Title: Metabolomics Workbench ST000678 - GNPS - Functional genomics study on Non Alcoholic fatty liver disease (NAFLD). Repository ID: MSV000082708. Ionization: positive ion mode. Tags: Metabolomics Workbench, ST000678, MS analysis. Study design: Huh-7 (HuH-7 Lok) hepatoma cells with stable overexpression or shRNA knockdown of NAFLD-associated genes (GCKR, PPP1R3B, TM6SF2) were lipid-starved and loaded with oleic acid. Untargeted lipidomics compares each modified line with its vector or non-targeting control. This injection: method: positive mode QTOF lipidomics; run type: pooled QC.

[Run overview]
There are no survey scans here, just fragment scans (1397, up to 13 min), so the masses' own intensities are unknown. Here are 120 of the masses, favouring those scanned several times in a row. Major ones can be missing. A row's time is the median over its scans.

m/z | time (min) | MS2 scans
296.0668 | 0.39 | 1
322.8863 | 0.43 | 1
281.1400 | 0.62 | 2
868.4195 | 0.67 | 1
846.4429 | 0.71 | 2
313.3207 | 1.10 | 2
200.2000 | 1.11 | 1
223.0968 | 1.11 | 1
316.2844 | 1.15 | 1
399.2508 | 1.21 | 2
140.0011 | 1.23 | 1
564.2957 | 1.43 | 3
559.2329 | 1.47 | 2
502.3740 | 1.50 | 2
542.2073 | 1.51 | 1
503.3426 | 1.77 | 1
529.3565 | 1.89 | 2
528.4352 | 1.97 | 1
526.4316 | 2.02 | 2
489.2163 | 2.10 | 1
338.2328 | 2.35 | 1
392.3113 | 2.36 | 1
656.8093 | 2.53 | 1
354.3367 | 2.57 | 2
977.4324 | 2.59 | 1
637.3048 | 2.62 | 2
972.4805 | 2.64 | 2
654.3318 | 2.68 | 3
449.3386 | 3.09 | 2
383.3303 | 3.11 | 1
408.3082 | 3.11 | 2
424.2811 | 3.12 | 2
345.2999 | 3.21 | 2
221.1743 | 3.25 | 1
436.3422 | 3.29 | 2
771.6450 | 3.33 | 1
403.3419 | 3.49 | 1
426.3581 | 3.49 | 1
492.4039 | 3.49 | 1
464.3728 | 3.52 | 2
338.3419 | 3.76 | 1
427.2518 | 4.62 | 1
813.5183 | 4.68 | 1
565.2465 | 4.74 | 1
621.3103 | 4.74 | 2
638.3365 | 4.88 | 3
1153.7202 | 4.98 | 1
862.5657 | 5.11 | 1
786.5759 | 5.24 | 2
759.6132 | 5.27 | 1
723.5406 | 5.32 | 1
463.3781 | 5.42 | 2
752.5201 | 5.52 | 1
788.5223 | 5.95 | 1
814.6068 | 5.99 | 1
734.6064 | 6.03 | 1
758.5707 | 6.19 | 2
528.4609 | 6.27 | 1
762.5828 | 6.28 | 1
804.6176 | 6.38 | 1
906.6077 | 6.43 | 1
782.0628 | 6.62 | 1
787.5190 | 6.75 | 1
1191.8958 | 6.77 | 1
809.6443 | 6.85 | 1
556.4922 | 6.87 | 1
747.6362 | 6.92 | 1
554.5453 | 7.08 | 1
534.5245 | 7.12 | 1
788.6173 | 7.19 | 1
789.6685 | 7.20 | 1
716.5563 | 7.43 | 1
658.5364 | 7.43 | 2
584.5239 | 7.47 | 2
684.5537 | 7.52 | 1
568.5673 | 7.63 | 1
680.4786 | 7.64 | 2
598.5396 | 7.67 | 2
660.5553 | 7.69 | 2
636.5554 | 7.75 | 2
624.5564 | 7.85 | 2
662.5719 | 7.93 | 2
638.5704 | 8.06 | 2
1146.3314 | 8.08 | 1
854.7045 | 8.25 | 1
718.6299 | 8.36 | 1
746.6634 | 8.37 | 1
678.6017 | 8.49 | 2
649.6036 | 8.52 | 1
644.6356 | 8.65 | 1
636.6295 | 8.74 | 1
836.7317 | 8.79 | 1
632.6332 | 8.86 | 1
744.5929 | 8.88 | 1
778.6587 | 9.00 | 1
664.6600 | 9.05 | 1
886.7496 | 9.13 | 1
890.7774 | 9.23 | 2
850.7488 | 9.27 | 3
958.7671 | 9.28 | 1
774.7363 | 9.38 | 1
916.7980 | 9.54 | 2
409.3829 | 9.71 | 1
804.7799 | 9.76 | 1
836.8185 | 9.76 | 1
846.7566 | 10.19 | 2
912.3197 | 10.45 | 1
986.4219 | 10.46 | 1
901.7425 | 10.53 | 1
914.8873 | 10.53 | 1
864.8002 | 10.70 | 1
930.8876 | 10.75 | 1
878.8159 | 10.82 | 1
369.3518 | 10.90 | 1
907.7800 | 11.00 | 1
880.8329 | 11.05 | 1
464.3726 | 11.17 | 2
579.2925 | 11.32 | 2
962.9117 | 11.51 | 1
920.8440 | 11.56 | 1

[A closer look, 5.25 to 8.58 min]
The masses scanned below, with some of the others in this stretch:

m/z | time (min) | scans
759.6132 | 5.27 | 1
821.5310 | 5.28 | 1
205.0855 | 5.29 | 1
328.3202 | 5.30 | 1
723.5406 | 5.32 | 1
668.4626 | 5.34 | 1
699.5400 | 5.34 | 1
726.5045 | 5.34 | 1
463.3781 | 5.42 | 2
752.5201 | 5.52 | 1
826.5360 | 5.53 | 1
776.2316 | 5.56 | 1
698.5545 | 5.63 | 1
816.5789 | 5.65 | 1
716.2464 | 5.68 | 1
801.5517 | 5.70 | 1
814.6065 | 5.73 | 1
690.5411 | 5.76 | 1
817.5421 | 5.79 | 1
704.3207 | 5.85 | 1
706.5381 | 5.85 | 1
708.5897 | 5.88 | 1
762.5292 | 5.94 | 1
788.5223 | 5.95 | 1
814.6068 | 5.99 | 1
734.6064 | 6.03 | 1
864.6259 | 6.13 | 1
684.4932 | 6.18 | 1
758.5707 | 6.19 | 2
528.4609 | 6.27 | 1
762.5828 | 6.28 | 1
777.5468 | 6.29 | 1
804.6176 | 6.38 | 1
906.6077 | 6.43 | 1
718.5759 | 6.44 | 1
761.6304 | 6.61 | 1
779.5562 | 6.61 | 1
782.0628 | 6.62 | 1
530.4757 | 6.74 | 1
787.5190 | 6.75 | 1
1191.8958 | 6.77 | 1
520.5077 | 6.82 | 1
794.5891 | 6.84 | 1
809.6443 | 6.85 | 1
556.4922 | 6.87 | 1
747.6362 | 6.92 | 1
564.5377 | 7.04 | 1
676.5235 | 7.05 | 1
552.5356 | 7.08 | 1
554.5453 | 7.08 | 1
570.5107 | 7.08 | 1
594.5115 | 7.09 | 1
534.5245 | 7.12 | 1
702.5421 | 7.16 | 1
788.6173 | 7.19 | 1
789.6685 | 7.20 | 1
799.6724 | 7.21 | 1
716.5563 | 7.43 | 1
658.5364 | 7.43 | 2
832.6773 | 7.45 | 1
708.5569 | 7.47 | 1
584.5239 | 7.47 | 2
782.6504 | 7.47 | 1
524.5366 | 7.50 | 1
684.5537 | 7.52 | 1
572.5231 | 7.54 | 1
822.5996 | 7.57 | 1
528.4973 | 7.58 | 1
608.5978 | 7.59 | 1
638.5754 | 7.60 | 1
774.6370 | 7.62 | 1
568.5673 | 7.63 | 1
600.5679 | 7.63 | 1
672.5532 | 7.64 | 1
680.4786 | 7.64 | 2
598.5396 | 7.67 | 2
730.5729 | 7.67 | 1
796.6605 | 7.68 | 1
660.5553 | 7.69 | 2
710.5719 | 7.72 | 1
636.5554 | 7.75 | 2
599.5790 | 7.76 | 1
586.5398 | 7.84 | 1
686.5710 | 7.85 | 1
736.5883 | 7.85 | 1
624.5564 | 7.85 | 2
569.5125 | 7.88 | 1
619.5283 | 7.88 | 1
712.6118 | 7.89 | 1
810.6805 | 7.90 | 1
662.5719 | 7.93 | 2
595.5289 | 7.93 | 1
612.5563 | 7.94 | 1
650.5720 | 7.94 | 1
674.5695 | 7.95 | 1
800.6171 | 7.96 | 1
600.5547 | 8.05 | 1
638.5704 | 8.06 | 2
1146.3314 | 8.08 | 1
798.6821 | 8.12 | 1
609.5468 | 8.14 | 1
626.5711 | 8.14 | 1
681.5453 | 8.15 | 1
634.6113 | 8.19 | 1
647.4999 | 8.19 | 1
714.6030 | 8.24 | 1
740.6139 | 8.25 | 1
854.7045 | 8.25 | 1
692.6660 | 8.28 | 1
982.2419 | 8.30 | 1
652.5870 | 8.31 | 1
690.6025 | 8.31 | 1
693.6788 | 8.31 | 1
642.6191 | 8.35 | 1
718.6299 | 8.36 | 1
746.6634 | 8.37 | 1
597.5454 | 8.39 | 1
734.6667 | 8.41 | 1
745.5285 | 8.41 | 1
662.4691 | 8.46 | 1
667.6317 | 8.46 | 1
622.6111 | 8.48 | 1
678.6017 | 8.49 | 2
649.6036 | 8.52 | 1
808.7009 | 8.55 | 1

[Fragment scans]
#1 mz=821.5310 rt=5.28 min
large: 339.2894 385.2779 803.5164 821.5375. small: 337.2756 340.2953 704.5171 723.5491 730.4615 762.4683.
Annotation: Ion formula probably C46H78O10P+. Another ion of the same compound would help confirm this. Estimated probability 0.78.
Peak formulas, by exact mass:
339.2894 C21H39O3+
821.5375 C46H78O10P+ precursor

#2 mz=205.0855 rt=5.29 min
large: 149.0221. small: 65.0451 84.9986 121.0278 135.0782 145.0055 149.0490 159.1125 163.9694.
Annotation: Ion formula probably C12H13O3+. This scan alone may not settle the call.

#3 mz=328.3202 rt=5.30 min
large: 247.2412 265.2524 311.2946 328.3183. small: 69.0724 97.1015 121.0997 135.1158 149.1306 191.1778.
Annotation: Likely the lipid FA 18:1 ethyl ester (C20H38O2, [M+NH4]+). Estimated probability 0.72.
Peak formulas, by exact mass:
135.1158 C10H15+
247.2412 C18H31+
265.2524 C18H33O+
311.2946 C20H39O2+ loss of NH3
328.3183 C20H42NO2+ precursor

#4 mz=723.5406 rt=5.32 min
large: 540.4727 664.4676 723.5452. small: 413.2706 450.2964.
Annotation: C39H77N2NaO6P+; most likely C39H77N2O6P as [M+Na]+. No structure assigned. Estimated probability 0.80.
Peak formulas, by exact mass:
540.4727 C34H63NNaO2+
664.4676 C36H68NNaO6P+ loss of C3H9N
723.5452 C39H77N2NaO6P+ precursor

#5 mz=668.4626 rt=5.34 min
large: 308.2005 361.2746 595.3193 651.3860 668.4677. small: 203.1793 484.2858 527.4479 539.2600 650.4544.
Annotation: A weak lead: PE O-32:5, C37H66NO7P, [M+H]+. Estimated probability 0.54.
Peak formulas, by exact mass:
203.1793 C15H23+
308.2005 C21H26NO+
361.2746 C23H37O3+
527.4479 C35H59O3+
650.4544 C37H65NO6P+ loss of H2O
668.4677 C37H67NO7P+ precursor

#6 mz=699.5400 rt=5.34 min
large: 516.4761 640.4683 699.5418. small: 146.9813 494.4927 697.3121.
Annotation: C37H77N2NaO6P+; most likely C37H77N2O6P as [M+Na]+. No structure assigned. Estimated probability 0.96.
Peak formulas, by exact mass:
640.4683 C34H68NNaO6P+ loss of C3H9N
699.5418 C37H77N2NaO6P+ precursor

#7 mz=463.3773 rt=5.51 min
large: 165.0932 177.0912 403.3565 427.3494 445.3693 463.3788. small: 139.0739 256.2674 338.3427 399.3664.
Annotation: Precursor loses C2H4O2 to 403.3565. Ranked ion formulas (unconfirmed): C29H51O4+, score 0.95. Top candidate: [M+H]+ of C29H50O4. Assuming C29H51O4+: fragments: 445.3693 C29H49O3+, 403.3565 C27H47O2+, 177.0912 C11H13O2+. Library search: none.

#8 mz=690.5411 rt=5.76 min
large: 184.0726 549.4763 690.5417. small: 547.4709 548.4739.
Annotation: C38H77NO7P+; most likely C38H76NO7P as [M+H]+. No structure assigned. Estimated probability 0.75.
Peak formulas, by exact mass:
184.0726 C5H15NO4P+
547.4709 C35H63O4+
690.5417 C38H77NO7P+ precursor

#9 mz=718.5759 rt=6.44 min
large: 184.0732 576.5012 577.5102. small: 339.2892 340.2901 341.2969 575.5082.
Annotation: Ranked ion formulas (unconfirmed): C40H81NO7P+, score 0.67. Top candidate: [M+H]+ of C40H80NO7P. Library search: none.

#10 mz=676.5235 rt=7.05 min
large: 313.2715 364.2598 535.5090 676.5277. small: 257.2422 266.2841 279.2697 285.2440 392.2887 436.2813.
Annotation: Ion formula probably C37H75NO7P+. This scan alone may not settle the call.

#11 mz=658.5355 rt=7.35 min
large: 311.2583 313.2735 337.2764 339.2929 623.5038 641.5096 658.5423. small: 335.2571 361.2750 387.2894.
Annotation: Composition C41H72NO5+; not identified further. Estimated probability 1.00. Likely class: Glycerolipids.
Peak formulas, by exact mass:
311.2583 C19H35O3+
313.2735 C19H37O3+
335.2571 C21H35O3+
337.2764 C24H35N+•
339.2929 C24H37N+•
361.2750 C23H37O3+
387.2894 C25H39O3+
623.5038 C41H67O4+ loss of H2O + NH3
658.5423 C41H72NO5+ precursor

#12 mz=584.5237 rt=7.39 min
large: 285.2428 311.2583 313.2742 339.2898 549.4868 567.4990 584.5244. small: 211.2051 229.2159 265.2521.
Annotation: diacylglycerol; DG 32:1; C35H66O5; [M+NH4]+. Only the total of carbons and double bonds is known.
Peak formulas, by exact mass:
285.2428 C17H33O3+
311.2583 C19H35O3+
313.2742 C19H37O3+
339.2898 C21H39O3+
549.4868 C35H65O4+ loss of H2O + NH3
567.4990 C35H67O5+ loss of NH3
584.5244 C35H70NO5+ precursor

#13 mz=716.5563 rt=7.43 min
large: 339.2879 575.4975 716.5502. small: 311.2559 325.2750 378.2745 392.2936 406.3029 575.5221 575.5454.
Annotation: Ranked ion formulas (unconfirmed): C42H74N3O6+, score 0.12. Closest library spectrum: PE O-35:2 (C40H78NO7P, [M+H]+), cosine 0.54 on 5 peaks; too weak to name it.

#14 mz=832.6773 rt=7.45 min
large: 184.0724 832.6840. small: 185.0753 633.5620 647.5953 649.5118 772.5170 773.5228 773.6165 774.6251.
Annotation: phosphatidylcholine; PC 39:0; C47H94NO8P; [M+H]+.
Peak formulas, by exact mass:
184.0724 C5H15NO4P+
647.5953 C42H79O4+
832.6840 C47H95NO8P+ precursor

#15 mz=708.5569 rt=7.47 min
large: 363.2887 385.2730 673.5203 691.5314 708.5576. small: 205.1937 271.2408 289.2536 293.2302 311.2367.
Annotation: Fragments are those of a diacylglycerol. Mass fits DG 20:3_22:6, C45H70O5, as [M+NH4]+.
Peak formulas, by exact mass:
271.2408 C20H31+
289.2536 C20H33O+
311.2367 C22H31O+
363.2887 C23H39O3+
385.2730 C25H37O3+
673.5203 C45H69O4+ loss of H2O + NH3
691.5314 C45H71O5+ loss of NH3
708.5576 C45H74NO5+ precursor

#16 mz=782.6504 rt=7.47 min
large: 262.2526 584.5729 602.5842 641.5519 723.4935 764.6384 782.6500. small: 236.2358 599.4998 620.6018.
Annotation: C46H88NO8+; most likely C46H87NO8 as [M+H]+. No structure assigned. Estimated probability 0.95.
Peak formulas, by exact mass:
236.2358 C16H30N+
262.2526 C18H32N+
602.5842 C40H76NO2+
764.6384 C46H86NO7+ loss of H2O
782.6500 C46H88NO8+ precursor

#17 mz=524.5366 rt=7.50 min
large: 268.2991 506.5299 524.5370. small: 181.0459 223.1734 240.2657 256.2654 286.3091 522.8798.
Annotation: C34H70NO2+; most likely C34H69NO2 as [M+H]+. No structure assigned. Estimated probability 0.99.
Peak formulas, by exact mass:
268.2991 C18H38N+
286.3091 C18H40NO+
506.5299 C34H68NO+ loss of H2O
524.5370 C34H70NO2+ precursor

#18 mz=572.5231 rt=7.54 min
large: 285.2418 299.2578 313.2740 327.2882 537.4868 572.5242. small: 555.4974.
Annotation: DG 31:0, C34H66O5, [M+NH4]+; diacylglycerol by its class-specific fragments.
Peak formulas, by exact mass:
285.2418 C17H33O3+
299.2578 C18H35O3+
313.2740 C19H37O3+
327.2882 C20H39O3+
537.4868 C34H65O4+ loss of H2O + NH3
555.4974 C34H67O5+ loss of NH3
572.5242 C34H70NO5+ precursor

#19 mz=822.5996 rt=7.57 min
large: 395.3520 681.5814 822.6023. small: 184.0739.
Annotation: Composition C47H85NO8P+; not identified further. Estimated probability 0.99.
Peak formulas, by exact mass:
395.3520 C25H47O3+
681.5814 C45H77O4+
822.6023 C47H85NO8P+ precursor

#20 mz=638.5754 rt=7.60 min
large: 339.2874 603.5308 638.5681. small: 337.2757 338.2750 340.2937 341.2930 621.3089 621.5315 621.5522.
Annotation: Level 4: C39H76NO5+.
Peak formulas, by exact mass:
337.2757 C24H35N+•
339.2874 C21H39O3+
603.5308 C39H71O4+ loss of H2O + NH3
638.5681 C39H76NO5+ precursor

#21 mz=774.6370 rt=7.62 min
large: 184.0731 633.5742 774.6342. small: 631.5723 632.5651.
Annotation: Lipid PC O-36:1 (C44H88NO7P, [M+H]+); chains and positions are not fixed. Estimated probability 1.00.
Peak formulas, by exact mass:
184.0731 C5H15NO4P+
774.6342 C44H89NO7P+ precursor

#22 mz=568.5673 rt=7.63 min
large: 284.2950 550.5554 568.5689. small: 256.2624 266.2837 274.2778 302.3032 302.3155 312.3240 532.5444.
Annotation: [M+H]+ of Cer 36:0;O2, C36H73NO3; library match, given at the level the spectrum supports. Only the total of carbons and double bonds is known.
Peak formulas, by exact mass:
266.2837 C18H36N+
284.2950 C18H38NO+
532.5444 C36H70NO+ loss of 2 H2O
550.5554 C36H72NO2+ loss of H2O
568.5689 C36H74NO3+ precursor

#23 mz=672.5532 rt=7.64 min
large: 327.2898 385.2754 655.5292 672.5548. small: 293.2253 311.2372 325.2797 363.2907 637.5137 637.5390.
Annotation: Lipid: DG 17:0_22:6 (C42H70O5, [M+NH4]+).
Peak formulas, by exact mass:
293.2253 C22H29+
311.2372 C22H31O+
327.2898 C20H39O3+
363.2907 C23H39O3+
385.2754 C25H37O3+
655.5292 C42H71O5+ loss of NH3
672.5548 C42H74NO5+ precursor

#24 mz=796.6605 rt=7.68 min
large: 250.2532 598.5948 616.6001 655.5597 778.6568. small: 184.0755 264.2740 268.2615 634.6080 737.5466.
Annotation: C47H90NO8+; most likely C47H89NO8 as [M+H]+. No structure assigned. Estimated probability 0.98.
Peak formulas, by exact mass:
250.2532 C17H32N+
598.5948 C41H76NO+
616.6001 C41H78NO2+
778.6568 C47H88NO7+ loss of H2O

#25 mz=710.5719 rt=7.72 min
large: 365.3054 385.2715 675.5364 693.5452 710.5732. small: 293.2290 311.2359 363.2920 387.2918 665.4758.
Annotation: Lipid: DG 42:8 (C45H72O5, [M+NH4]+). Sum composition; the individual chains are not resolved.
Peak formulas, by exact mass:
311.2359 C22H31O+
363.2920 C26H37N+•
365.3054 C23H41O3+
385.2715 C25H37O3+
387.2918 C28H37N+•
675.5364 C45H71O4+ loss of H2O + NH3
693.5452 C45H73O5+ loss of NH3
710.5732 C45H76NO5+ precursor

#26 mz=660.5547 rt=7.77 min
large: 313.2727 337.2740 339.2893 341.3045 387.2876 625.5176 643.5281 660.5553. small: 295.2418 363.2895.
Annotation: [M+NH4]+ of DG 38:5, C41H70O5 (rule-based lipid annotation).
Peak formulas, by exact mass:
295.2418 C22H31+
313.2727 C19H37O3+
337.2740 C21H37O3+
339.2893 C21H39O3+
341.3045 C21H41O3+
363.2895 C23H39O3+
387.2876 C25H39O3+
625.5176 C41H69O4+ loss of H2O + NH3
643.5281 C41H71O5+ loss of NH3
660.5553 C41H74NO5+ precursor

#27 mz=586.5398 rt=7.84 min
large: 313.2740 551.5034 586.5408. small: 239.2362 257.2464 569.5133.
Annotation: The fragments point to diacylglycerol: DG 16:0_16:0, C35H68O5, [M+NH4]+. Branching and the place of the chain on the backbone are not determined.
Peak formulas, by exact mass:
313.2740 C19H37O3+
551.5034 C35H67O4+ loss of H2O + NH3
569.5133 C35H69O5+ loss of NH3
586.5408 C35H72NO5+ precursor

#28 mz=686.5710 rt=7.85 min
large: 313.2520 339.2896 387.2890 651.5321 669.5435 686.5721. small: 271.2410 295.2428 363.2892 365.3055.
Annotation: [M+NH4]+ of DG 40:6, C43H72O5 (rule-based lipid annotation).
Peak formulas, by exact mass:
295.2428 C22H31+
313.2520 C22H33O+
339.2896 C21H39O3+
363.2892 C23H39O3+
387.2890 C25H39O3+
651.5321 C43H71O4+ loss of H2O + NH3
669.5435 C43H73O5+ loss of NH3
686.5721 C43H76NO5+ precursor

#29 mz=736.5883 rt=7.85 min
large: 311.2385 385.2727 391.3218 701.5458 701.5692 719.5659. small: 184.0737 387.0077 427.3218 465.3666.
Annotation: diacylglycerol; DG 22:3_22:6; C47H74O5; [M+NH4]+. Chain lengths come from the fragments; sn-positions and double-bond positions are open.
Peak formulas, by exact mass:
311.2385 C22H31O+
385.2727 C25H37O3+
391.3218 C25H43O3+
427.3218 C28H43O3+
701.5458 C47H73O4+ loss of H2O + NH3

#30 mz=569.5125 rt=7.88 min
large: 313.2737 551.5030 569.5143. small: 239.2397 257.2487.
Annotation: Elutes with scan 27, and the two masses fit one molecule, C35H68O5, as [M+NH4]+ there and [M+H]+ here. So this ion is probably C35H69O5+.
Peak formulas, by exact mass:
313.2737 C19H37O3+
551.5030 C35H67O4+ loss of H2O
569.5143 C35H69O5+ precursor

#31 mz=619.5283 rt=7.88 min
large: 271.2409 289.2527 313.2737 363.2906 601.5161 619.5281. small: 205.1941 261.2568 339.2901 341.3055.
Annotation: C39H71O5+; most likely C39H70O5 as [M+H]+. No structure assigned. Estimated probability 0.99. Likely class: Glycerolipids.
Peak formulas, by exact mass:
205.1941 C15H25+
271.2409 C20H31+
289.2527 C20H33O+
313.2737 C19H37O3+
363.2906 C23H39O3+
601.5161 C39H69O4+ loss of H2O
619.5281 C39H71O5+ precursor

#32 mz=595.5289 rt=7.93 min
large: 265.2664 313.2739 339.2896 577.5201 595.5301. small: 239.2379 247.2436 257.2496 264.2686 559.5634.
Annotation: Ion formula probably C37H71O5+.
Peak formulas, by exact mass:
313.2739 C19H37O3+
339.2896 C21H39O3+
577.5201 C37H69O4+ loss of H2O
595.5301 C37H71O5+ precursor

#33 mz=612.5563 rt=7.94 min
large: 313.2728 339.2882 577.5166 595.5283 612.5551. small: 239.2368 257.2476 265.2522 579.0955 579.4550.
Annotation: Fragments are those of a diacylglycerol. Mass fits DG 16:0_18:1, C37H70O5, as [M+NH4]+.
Peak formulas, by exact mass:
239.2368 C16H31O+
257.2476 C16H33O2+
265.2522 C18H33O+
313.2728 C19H37O3+
339.2882 C21H39O3+
577.5166 C37H69O4+ loss of H2O + NH3
595.5283 C37H71O5+ loss of NH3
612.5551 C37H74NO5+ precursor

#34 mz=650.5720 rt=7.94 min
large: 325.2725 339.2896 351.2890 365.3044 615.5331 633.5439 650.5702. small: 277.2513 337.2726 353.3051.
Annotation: The fragments point to diacylglycerol: DG 18:1_19:2, C40H72O5, [M+NH4]+.
Peak formulas, by exact mass:
325.2725 C20H37O3+
339.2896 C21H39O3+
351.2890 C22H39O3+
365.3044 C23H41O3+
615.5331 C40H71O4+ loss of H2O + NH3
633.5439 C40H73O5+ loss of NH3
650.5702 C40H76NO5+ precursor

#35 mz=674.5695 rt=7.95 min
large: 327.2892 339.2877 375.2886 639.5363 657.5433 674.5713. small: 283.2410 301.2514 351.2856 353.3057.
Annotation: Level 3: DG 18:1_21:4 | C42H72O5 | [M+NH4]+. Chain lengths come from the fragments; sn-positions and double-bond positions are open.
Peak formulas, by exact mass:
283.2410 C21H31+
301.2514 C21H33O+
327.2892 C20H39O3+
339.2877 C21H39O3+
353.3057 C22H41O3+
375.2886 C24H39O3+
639.5363 C42H71O4+ loss of H2O + NH3
657.5433 C42H73O5+ loss of NH3
674.5713 C42H76NO5+ precursor

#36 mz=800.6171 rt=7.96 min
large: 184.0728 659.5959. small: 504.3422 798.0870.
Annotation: Composition C45H87NO8P+; not identified further. Estimated probability 1.00. Likely class: Glycerophospholipids.
Peak formulas, by exact mass:
184.0728 C5H15NO4P+
659.5959 C43H79O4+

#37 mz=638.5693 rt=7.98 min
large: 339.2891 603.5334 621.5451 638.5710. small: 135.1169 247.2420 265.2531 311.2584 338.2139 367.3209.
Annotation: Fragments are those of a diacylglycerol. Mass fits DG 18:1_18:1, C39H72O5, as [M+NH4]+.
Peak formulas, by exact mass:
265.2531 C18H33O+
339.2891 C21H39O3+
603.5334 C39H71O4+ loss of H2O + NH3
621.5451 C39H73O5+ loss of NH3
638.5710 C39H76NO5+ precursor

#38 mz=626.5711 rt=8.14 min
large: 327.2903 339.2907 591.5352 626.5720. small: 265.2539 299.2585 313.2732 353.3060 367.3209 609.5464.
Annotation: Fragments are those of a diacylglycerol. Mass fits DG 17:0_18:1, C38H72O5, as [M+NH4]+. Double-bond positions are not determined.
Peak formulas, by exact mass:
327.2903 C20H39O3+
339.2907 C21H39O3+
591.5352 C38H71O4+ loss of H2O + NH3
609.5464 C38H73O5+ loss of NH3
626.5720 C38H76NO5+ precursor

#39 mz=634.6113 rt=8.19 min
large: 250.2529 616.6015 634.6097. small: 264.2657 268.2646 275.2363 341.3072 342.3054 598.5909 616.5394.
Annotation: C41H80NO3+; most likely C41H79NO3 as [M+H]+. No structure assigned. Estimated probability 0.98.
Peak formulas, by exact mass:
250.2529 C17H32N+
268.2646 C17H34NO+
598.5909 C41H76NO+ loss of 2 H2O
616.6015 C41H78NO2+ loss of H2O
634.6097 C41H80NO3+ precursor

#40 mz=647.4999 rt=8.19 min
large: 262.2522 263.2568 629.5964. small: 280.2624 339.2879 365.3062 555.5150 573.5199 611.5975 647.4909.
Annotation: Elutes with scan 38, and together they fit one molecule, C38H72O5, as [M+NH4]+ there and [M+K]+ here. So this ion is probably C38H72KO5+.

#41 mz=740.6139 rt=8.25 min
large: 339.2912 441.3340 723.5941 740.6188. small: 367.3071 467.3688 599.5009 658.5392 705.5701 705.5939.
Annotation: Ion formula probably C47H82NO5+. This scan alone may not settle the call. Estimated probability 0.79.
Peak formulas, by exact mass:
339.2912 C24H37N+•
441.3340 C29H45O3+
599.5009 C39H67O4+
658.5392 C41H72NO5+ loss of C6H10
723.5941 C47H79O5+ loss of NH3
740.6188 C47H82NO5+ precursor

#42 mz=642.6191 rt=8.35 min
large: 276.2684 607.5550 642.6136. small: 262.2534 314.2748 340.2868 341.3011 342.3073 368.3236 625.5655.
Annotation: Composition C43H80NO2+; not identified further. Another ion of the same compound would help confirm this.

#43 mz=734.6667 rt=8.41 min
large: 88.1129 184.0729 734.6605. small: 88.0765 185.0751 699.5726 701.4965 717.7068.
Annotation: Small ions: 88.1129 C5H14N+, 88.0765 C4H10NO+. No confident formula. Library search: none.

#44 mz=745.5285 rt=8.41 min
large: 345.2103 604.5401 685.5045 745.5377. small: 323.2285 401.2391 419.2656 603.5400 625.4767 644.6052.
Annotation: Precursor loses C2H4O2 to 685.5045. Ranked ion formulas (unconfirmed): C43H74N2O6P+, score 0.10. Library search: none.

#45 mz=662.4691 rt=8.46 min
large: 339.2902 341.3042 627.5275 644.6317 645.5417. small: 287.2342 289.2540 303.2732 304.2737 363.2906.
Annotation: Ion formula probably C31H68NO13+. The call may need more than this one scan.

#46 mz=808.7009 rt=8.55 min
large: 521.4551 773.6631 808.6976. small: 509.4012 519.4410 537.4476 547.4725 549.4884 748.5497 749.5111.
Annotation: Ion formula probably C49H94NO7+. Another ion of the same compound would help confirm this. Estimated probability 0.72.
Peak formulas, by exact mass:
519.4410 C33H59O4+
521.4551 C33H61O4+
547.4725 C35H63O4+
549.4884 C35H65O4+
773.6631 C49H89O6+ loss of H2O + NH3
808.6976 C49H94NO7+ precursor

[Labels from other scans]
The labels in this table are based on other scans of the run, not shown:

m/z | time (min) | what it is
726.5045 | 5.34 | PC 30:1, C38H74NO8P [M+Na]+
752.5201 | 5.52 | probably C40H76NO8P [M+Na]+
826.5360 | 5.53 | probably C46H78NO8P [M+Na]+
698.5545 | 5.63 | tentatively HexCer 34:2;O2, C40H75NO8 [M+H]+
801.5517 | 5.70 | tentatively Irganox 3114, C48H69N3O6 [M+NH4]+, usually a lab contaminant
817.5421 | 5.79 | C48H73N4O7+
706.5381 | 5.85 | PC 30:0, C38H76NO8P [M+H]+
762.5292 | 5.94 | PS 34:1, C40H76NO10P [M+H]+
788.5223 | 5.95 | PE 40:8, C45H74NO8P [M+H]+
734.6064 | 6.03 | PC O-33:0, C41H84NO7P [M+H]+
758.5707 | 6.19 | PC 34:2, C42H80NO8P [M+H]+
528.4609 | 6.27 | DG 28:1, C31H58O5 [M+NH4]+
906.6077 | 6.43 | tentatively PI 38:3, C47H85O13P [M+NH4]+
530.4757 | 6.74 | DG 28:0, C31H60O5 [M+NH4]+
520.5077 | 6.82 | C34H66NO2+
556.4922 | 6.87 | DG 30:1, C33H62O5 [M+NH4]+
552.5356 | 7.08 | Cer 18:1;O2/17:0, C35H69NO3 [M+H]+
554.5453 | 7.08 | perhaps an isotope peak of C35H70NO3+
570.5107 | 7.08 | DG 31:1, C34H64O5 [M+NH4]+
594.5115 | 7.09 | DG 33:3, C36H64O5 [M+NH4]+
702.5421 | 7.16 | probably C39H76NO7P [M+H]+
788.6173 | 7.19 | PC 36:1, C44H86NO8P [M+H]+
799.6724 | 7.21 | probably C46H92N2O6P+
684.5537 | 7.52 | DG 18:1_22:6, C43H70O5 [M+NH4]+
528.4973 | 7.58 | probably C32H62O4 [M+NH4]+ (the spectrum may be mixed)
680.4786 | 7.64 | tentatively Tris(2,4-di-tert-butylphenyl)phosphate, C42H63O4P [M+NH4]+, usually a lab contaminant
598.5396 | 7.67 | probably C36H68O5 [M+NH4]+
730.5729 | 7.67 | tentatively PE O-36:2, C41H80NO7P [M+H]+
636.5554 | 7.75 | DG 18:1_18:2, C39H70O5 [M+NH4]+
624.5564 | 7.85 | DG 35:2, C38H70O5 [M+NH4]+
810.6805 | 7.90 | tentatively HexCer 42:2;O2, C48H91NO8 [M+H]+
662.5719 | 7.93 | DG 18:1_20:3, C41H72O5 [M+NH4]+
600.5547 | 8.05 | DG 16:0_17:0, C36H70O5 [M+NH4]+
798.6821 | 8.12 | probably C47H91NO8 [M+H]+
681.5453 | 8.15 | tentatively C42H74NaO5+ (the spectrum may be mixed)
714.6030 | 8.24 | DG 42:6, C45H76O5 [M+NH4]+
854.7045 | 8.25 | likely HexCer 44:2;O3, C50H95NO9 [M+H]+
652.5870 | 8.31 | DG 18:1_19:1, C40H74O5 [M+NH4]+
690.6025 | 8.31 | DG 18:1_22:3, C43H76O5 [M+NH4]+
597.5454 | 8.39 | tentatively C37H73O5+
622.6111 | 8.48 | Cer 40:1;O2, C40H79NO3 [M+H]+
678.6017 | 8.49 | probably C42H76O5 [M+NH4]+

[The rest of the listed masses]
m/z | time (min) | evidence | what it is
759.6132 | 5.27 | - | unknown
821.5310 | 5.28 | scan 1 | tentatively C46H78O10P+
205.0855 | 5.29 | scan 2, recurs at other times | tentatively C12H13O3+ (perhaps background, or a peak's tail)
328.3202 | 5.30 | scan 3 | likely FA 18:1 ethyl ester, C20H38O2 [M+NH4]+
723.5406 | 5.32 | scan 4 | probably C39H77N2O6P [M+Na]+
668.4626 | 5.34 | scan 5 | tentatively PE O-32:5, C37H66NO7P [M+H]+
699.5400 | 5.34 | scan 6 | probably C37H77N2O6P [M+Na]+
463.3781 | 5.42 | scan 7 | unknown
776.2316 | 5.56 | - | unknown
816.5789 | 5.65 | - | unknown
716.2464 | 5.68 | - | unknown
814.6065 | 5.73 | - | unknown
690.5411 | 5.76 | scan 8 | probably C38H76NO7P [M+H]+
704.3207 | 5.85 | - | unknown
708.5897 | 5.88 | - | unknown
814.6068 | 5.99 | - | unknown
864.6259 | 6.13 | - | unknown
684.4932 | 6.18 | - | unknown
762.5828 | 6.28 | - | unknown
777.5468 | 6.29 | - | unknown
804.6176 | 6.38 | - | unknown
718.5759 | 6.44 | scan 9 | unknown
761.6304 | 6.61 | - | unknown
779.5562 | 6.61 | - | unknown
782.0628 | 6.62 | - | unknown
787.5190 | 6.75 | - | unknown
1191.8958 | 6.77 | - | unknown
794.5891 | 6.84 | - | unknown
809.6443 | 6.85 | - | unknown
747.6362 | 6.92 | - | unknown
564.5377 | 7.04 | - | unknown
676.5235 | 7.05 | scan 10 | tentatively C37H75NO7P+
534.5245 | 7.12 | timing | probably [M+H-H2O]+ of the molecule that gives 552.5356 (Cer 18:1;O2/17:0)
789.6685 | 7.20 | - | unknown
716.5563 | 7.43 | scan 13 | unknown
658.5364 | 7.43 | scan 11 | C41H72NO5+
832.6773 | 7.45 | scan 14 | PC 39:0, C47H94NO8P [M+H]+
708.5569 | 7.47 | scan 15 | DG 20:3_22:6, C45H70O5 [M+NH4]+
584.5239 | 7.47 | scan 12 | DG 32:1, C35H66O5 [M+NH4]+
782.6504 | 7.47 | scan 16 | probably C46H87NO8 [M+H]+
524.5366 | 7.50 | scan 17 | probably C34H69NO2 [M+H]+
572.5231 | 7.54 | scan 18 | DG 31:0, C34H66O5 [M+NH4]+
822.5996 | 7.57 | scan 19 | C47H85NO8P+
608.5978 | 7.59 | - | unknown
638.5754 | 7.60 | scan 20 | C39H76NO5+
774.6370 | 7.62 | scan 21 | PC O-36:1, C44H88NO7P [M+H]+
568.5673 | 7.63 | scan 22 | putatively Cer 36:0;O2, C36H73NO3 [M+H]+
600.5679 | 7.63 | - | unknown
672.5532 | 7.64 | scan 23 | DG 17:0_22:6, C42H70O5 [M+NH4]+
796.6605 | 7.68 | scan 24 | probably C47H89NO8 [M+H]+
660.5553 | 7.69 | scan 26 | DG 38:5, C41H70O5 [M+NH4]+
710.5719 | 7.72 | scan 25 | DG 42:8, C45H72O5 [M+NH4]+
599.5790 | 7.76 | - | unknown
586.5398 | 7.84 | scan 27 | DG 16:0_16:0, C35H68O5 [M+NH4]+
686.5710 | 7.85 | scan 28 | DG 40:6, C43H72O5 [M+NH4]+
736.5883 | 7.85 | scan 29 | DG 22:3_22:6, C47H74O5 [M+NH4]+
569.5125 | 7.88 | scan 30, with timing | probably [M+H]+ of the molecule that gives 586.5398 (DG 16:0_16:0)
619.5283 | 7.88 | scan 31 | probably C39H70O5 [M+H]+
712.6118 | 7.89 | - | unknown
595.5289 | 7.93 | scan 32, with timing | probably [M+H]+ of the molecule that gives 612.5563 (DG 16:0_18:1)
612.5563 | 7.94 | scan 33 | DG 16:0_18:1, C37H70O5 [M+NH4]+
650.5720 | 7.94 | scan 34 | DG 18:1_19:2, C40H72O5 [M+NH4]+
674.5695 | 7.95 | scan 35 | DG 18:1_21:4, C42H72O5 [M+NH4]+
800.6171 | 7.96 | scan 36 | C45H87NO8P+
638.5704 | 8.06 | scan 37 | DG 18:1_18:1, C39H72O5 [M+NH4]+
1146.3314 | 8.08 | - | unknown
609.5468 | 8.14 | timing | probably [M+H]+ of the molecule that gives 626.5711 (DG 17:0_18:1)
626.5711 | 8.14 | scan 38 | DG 17:0_18:1, C38H72O5 [M+NH4]+
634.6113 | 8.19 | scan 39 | probably C41H79NO3 [M+H]+
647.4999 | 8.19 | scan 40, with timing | probably [M+K]+ of the molecule that gives 626.5711 (DG 17:0_18:1)
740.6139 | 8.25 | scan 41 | tentatively C47H82NO5+
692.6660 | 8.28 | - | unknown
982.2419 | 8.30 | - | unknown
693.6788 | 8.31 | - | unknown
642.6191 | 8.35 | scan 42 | probably C43H80NO2+
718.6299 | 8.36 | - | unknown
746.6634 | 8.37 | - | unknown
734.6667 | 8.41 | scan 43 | unknown
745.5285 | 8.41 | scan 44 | unknown
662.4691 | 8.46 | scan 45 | tentatively C31H68NO13+
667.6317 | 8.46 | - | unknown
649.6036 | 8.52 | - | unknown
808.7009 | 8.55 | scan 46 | tentatively C49H94NO7+

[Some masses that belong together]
- At 7.08 min, 2 masses probably come from one molecule, Cer 18:1;O2/17:0 (C35H69NO3): 552.5356 [M+H]+ and 534.5245 [M+H-H2O]+.
- At 7.84 min, 2 masses probably come from one molecule, DG 16:0_16:0 (C35H68O5): 586.5398 [M+NH4]+ and 569.5125 [M+H]+.
- At 7.94 min, 2 masses probably come from one molecule, DG 16:0_18:1 (C37H70O5): 612.5563 [M+NH4]+ and 595.5289 [M+H]+.
- At 8.14 min, 3 masses probably come from one molecule, DG 17:0_18:1 (C38H72O5): 626.5711 [M+NH4]+, 609.5468 [M+H]+ and 647.4999 [M+K]+.